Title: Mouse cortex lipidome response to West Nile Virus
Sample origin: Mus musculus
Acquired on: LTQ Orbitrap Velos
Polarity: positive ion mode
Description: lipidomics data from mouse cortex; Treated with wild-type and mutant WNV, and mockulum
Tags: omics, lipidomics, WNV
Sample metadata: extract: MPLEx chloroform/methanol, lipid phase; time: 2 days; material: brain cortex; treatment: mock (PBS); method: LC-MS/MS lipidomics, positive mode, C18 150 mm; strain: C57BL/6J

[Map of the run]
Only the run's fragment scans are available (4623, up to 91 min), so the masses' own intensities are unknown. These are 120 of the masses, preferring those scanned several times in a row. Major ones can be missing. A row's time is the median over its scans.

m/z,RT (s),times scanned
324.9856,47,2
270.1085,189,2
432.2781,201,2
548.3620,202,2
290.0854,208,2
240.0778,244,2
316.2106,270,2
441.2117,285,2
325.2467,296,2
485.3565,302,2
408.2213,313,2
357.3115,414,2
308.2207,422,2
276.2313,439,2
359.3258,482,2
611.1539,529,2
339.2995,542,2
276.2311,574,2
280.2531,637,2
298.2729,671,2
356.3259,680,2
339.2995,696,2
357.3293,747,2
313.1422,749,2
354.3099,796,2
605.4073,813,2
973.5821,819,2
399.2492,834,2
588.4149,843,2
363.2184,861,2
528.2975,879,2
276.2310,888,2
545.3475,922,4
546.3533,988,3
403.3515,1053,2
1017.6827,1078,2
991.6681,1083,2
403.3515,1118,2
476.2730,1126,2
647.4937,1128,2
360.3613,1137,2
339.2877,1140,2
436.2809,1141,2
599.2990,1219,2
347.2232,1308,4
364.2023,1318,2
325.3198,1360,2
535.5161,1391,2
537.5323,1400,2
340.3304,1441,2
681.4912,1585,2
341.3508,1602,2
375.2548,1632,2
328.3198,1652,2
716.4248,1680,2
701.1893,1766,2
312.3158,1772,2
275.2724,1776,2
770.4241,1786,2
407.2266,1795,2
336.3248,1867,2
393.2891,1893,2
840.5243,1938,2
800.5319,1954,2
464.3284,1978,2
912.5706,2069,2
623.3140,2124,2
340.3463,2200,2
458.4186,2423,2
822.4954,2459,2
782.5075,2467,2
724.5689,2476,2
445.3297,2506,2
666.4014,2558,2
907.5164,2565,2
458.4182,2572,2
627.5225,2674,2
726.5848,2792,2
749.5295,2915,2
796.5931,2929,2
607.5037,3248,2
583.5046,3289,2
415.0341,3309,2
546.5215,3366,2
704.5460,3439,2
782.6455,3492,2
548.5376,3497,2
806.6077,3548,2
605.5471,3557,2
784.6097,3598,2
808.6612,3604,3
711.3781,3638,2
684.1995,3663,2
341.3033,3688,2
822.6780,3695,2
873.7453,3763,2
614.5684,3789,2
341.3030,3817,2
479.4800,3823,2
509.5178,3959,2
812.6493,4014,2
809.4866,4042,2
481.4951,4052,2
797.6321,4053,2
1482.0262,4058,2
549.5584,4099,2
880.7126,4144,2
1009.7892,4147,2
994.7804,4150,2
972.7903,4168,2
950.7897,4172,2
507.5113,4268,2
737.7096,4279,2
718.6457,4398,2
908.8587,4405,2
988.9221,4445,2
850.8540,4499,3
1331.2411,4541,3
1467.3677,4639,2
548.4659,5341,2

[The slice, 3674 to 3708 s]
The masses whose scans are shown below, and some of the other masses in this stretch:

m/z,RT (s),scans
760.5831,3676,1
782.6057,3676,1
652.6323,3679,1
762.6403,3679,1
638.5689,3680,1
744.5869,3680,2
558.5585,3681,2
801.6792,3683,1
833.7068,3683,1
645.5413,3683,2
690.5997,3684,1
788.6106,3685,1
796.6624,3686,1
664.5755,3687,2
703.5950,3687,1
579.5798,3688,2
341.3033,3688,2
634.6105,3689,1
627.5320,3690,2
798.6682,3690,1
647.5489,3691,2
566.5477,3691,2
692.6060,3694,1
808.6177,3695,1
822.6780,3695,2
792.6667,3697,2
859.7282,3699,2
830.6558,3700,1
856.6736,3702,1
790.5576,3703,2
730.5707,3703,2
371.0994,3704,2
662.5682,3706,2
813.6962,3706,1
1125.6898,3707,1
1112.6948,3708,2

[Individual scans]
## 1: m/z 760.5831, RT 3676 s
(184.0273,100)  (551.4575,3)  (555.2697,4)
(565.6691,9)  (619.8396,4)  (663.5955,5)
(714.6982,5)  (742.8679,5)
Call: Ion formula probably C42H83NO8P+. (p = 0.72).
Assigned peaks: 184.0273: C8H9O3P+•

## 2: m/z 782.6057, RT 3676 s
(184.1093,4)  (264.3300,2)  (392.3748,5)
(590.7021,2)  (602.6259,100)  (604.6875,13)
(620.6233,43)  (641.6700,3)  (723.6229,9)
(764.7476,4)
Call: Ion formula probably C45H85NO7P+. This scan alone may not settle the call.

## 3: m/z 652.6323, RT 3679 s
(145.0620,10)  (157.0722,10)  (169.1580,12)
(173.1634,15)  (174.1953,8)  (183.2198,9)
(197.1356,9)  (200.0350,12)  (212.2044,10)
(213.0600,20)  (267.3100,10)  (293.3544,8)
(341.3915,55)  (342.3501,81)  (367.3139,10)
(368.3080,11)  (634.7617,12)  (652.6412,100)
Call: Small ions: 174.1953 C9H24N3+.

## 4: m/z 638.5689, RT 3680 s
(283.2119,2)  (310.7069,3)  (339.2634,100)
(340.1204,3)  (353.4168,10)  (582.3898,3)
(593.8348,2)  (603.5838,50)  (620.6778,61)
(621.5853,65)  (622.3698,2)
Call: Likely inorganic or metal-containing ion. (p = 0.80)

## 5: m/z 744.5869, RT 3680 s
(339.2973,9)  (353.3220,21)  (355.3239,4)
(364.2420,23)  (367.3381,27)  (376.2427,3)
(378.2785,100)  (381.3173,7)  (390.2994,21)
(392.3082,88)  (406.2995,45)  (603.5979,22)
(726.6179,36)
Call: Ion formula probably C42H83NO7P+. (p = 0.66).
Assigned peaks: 378.2785: C26H36NO+ | 390.2994: C24H40NO3+

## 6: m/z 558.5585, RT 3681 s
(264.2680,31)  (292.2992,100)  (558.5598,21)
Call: Ion C38H72NO+, likely [M+H-2H2O]+ of C38H75NO3; structure open. (p = 0.79).
Assigned peaks: 264.2680: C18H34N+ | 292.2992: C20H38N+ | 558.5598: precursor

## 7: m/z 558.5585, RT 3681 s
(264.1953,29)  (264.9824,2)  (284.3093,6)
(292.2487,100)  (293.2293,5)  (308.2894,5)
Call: The ion is C38H72NO+. This scan alone may not settle the call.

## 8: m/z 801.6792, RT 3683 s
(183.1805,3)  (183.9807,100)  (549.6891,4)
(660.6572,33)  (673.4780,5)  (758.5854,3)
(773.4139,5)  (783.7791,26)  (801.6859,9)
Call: Ion formula probably C46H94N2O6P+.

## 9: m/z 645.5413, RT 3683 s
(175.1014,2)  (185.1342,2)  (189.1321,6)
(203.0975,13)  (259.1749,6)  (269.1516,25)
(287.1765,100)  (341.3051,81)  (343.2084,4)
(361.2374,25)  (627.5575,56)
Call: Ion formula probably C41H73O5+. Some main peaks are unassigned, so the spectrum may be mixed.

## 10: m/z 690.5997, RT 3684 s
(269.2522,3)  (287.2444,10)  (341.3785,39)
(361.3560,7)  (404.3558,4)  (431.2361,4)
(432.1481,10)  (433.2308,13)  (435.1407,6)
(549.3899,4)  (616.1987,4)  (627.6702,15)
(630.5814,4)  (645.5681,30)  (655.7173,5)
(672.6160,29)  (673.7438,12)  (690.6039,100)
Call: Ion formula probably C43H80NO5+.

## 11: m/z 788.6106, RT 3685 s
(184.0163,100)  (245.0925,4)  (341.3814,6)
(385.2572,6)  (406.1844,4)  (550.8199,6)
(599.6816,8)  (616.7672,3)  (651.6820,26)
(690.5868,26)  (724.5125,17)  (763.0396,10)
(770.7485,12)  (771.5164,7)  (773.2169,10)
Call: Tentatively the lipid PC 36:1 (C44H86NO8P, [M+H]+). This scan alone may not settle the call. (p = 0.66).
Assigned peaks: 184.0163: C7H7NO3P+ | 245.0925: C11H18O4P+

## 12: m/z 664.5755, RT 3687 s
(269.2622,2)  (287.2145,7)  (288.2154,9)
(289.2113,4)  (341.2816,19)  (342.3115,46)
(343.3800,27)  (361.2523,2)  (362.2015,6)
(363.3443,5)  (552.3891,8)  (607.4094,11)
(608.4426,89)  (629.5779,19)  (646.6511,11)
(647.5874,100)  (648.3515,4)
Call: Ion formula probably C41H76NO5+. What was isolated is the M+2 isotope of that ion.

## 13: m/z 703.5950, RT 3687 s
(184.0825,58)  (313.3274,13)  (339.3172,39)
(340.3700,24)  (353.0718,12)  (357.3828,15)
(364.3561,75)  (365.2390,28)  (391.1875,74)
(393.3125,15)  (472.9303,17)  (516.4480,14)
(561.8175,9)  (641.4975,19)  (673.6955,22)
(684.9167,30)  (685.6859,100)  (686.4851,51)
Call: Ion formula probably C43H79N2O5+. This ion alone may not settle the call.

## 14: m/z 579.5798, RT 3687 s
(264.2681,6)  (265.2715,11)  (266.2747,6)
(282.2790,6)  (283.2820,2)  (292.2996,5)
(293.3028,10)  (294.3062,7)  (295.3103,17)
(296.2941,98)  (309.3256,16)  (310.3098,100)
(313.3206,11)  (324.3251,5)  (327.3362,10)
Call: Likely N-[2-(heptadecanoylamino)ethyl]octadecanamide, CCCCCCCCCCCCCCCCCC(=O)NCCNC(=O)CCCCCCCCCCCCCCCC or a close isomer (C37H74N2O2, [M+H]+). (p = 0.73). Class: Fatty Acyls.
Assigned peaks: 264.2681: C18H34N+ | 282.2790: C18H36NO+ | 292.2996: C20H38N+ | 295.3103: C19H39N2+ | 296.2941: C19H38NO+ | 309.3256: C20H41N2+ | 310.3098: C20H40NO+ | 313.3206: C19H41N2O+ | 324.3251: C21H42NO+ | 327.3362: C20H43N2O+

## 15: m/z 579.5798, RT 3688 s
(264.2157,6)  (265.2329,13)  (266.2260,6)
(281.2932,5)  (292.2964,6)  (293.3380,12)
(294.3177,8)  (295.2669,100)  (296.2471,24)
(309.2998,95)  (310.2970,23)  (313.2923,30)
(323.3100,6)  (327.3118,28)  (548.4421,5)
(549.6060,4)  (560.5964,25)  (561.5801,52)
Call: The ion is C37H75N2O2+. This scan alone may not settle the call. Some main peaks are unassigned, so the spectrum may be mixed.

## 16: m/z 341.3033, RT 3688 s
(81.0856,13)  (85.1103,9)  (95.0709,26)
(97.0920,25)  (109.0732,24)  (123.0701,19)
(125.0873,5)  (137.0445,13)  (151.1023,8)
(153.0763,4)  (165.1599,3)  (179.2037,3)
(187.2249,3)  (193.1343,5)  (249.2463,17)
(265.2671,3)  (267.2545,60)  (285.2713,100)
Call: Ion formula probably C21H41O3+. This scan alone may not settle the call. Some main peaks are unassigned, so the spectrum may be mixed.

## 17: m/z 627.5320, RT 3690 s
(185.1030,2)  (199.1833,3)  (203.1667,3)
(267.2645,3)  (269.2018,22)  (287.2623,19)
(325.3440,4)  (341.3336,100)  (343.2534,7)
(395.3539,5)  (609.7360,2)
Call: The ion is C41H71O4+. This scan alone may not settle the call. Some main peaks are unassigned, so the spectrum may be mixed.

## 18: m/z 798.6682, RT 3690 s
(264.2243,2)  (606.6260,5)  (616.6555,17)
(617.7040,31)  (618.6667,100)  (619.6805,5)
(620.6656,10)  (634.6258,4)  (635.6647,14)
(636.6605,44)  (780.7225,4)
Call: Ion formula probably C47H90NO8+. What was isolated is the M+2 isotope of that ion.

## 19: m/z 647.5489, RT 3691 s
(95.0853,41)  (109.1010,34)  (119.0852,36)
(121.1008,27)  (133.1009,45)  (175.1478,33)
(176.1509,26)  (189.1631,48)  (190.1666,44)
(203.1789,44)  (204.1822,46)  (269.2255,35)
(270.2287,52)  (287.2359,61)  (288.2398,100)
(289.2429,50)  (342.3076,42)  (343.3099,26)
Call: Ion formula probably C41H73O5+. What was isolated is the M+2 isotope of that ion. (p = 0.62)

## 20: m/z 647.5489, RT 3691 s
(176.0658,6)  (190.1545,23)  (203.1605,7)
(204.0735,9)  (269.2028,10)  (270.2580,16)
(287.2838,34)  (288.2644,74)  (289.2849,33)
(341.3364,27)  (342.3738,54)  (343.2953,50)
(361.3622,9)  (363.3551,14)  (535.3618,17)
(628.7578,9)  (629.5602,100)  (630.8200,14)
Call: Ion formula probably C41H73O5+. What was isolated is the M+2 isotope of that ion.

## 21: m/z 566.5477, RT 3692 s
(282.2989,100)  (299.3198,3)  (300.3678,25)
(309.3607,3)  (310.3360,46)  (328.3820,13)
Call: The ion is C36H72NO3+. This scan alone may not settle the call. Some main peaks are unassigned, so the spectrum may be mixed.

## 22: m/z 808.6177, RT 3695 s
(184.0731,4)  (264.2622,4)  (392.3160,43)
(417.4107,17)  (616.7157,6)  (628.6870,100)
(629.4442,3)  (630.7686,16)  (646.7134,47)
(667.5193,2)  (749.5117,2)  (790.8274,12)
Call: The ion is C47H87NO7P+. This scan alone may not settle the call. Some main peaks are unassigned, so the spectrum may be mixed.

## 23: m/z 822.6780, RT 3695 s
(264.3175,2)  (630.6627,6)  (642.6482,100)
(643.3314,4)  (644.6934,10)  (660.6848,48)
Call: The ion is C49H92NO8+. This scan alone may not settle the call.

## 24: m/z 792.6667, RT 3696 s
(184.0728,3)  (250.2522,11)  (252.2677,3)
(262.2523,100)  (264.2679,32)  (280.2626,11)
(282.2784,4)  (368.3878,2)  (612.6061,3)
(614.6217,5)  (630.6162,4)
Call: Tentatively the lipid HexCer 42:2;O2 (C48H91NO8, [M+H-H2O]+). (p = 0.61).
Assigned peaks: 250.2522: C17H32N+ | 262.2523: C18H32N+ | 264.2679: C18H34N+ | 280.2626: C18H34NO+ | 614.6217: C42H80NO+ | 630.6162: C42H80NO2+

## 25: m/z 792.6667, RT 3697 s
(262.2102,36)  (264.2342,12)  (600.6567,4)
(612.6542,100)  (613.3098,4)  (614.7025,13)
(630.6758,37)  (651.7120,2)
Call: Likely the lipid HexCer 42:2;O2 (C48H91NO8, [M+H-H2O]+). (p = 0.77)

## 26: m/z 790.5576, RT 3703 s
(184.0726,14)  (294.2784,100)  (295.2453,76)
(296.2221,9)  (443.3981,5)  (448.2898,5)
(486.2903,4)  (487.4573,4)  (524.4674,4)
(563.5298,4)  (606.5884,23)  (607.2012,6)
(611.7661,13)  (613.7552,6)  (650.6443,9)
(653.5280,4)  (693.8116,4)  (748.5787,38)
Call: Tentatively the lipid PC 34:2;O2 (C42H81NO10P, [M]+).

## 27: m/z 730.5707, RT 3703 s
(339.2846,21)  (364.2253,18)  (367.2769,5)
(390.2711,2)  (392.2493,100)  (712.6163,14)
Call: Ion formula probably C41H81NO7P+. (p = 0.88) Class: Glycerophospholipids.

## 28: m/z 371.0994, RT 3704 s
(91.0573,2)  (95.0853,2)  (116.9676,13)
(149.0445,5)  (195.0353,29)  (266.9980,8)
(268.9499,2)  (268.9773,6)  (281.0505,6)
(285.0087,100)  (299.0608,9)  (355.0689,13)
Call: Likely siloxane background ion. (p = 0.95)

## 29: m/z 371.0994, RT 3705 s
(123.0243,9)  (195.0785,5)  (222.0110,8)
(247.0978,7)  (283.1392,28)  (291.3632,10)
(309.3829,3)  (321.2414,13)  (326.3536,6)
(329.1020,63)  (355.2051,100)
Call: Likely siloxane background ion. This scan alone may not settle the call. (p = 0.93)

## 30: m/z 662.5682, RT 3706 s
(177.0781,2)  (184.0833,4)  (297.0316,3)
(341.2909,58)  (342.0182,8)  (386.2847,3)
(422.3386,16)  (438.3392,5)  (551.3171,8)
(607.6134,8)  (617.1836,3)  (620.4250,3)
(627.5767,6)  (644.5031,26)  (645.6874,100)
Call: The ion is C41H76NO5+. This scan alone may not settle the call.

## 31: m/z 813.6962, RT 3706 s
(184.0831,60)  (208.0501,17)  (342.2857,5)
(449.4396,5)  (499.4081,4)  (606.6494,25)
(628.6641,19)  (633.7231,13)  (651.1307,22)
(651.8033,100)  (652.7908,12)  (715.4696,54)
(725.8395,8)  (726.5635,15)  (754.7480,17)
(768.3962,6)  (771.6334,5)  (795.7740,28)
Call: Ion formula probably C48H94NO8+. What was isolated is the M+1 isotope of that ion.

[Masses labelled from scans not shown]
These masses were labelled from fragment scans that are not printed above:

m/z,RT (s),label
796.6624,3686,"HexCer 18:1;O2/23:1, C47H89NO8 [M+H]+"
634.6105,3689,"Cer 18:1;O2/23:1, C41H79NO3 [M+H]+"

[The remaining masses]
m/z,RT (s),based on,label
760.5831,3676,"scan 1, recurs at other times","tentatively C42H83NO8P+ (perhaps background, or a peak's tail)"
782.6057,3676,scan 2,tentatively C45H85NO7P+
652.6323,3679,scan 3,unlabelled
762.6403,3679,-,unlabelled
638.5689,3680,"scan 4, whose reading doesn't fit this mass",unlabelled
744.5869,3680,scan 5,tentatively C42H83NO7P+
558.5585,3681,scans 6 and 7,probably C38H75NO3 [M+H-2H2O]+
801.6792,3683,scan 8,tentatively C46H94N2O6P+
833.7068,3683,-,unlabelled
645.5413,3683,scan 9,tentatively C41H73O5+ (the spectrum may be mixed)
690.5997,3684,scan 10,tentatively C43H80NO5+
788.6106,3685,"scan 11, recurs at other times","tentatively PC 36:1, C44H86NO8P [M+H]+ (perhaps background, or a peak's tail)"
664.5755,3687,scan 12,perhaps an isotope peak of C41H76NO5+
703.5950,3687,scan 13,tentatively C43H79N2O5+
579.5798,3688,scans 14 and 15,"likely N-[2-(heptadecanoylamino)ethyl]octadecanamide or an isomer, C37H74N2O2 [M+H]+, usually a lab contaminant"
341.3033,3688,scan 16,tentatively C21H41O3+ (the spectrum may be mixed)
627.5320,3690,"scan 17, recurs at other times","probably C41H71O4+ (the spectrum may be mixed) (perhaps background, or a peak's tail)"
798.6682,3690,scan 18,perhaps an isotope peak of C47H90NO8+
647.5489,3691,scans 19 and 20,perhaps an isotope peak of C41H73O5+
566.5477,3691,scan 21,probably C36H72NO3+ (the spectrum may be mixed)
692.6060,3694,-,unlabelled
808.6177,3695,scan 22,probably C47H87NO7P+ (the spectrum may be mixed)
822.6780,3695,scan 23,probably C49H92NO8+
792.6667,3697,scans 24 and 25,"likely HexCer 42:2;O2, C48H91NO8 [M+H-H2O]+"
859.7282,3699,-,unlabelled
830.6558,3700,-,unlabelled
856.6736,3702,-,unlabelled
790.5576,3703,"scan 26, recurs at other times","tentatively PC 34:2;O2, C42H81NO10P [M]+ (perhaps background, or a peak's tail)"
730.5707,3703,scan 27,tentatively C41H81NO7P+
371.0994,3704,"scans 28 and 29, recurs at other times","probably a siloxane background ion (perhaps background, or a peak's tail)"
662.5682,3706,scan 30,probably C41H76NO5+
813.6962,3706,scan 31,perhaps an isotope peak of C48H94NO8+
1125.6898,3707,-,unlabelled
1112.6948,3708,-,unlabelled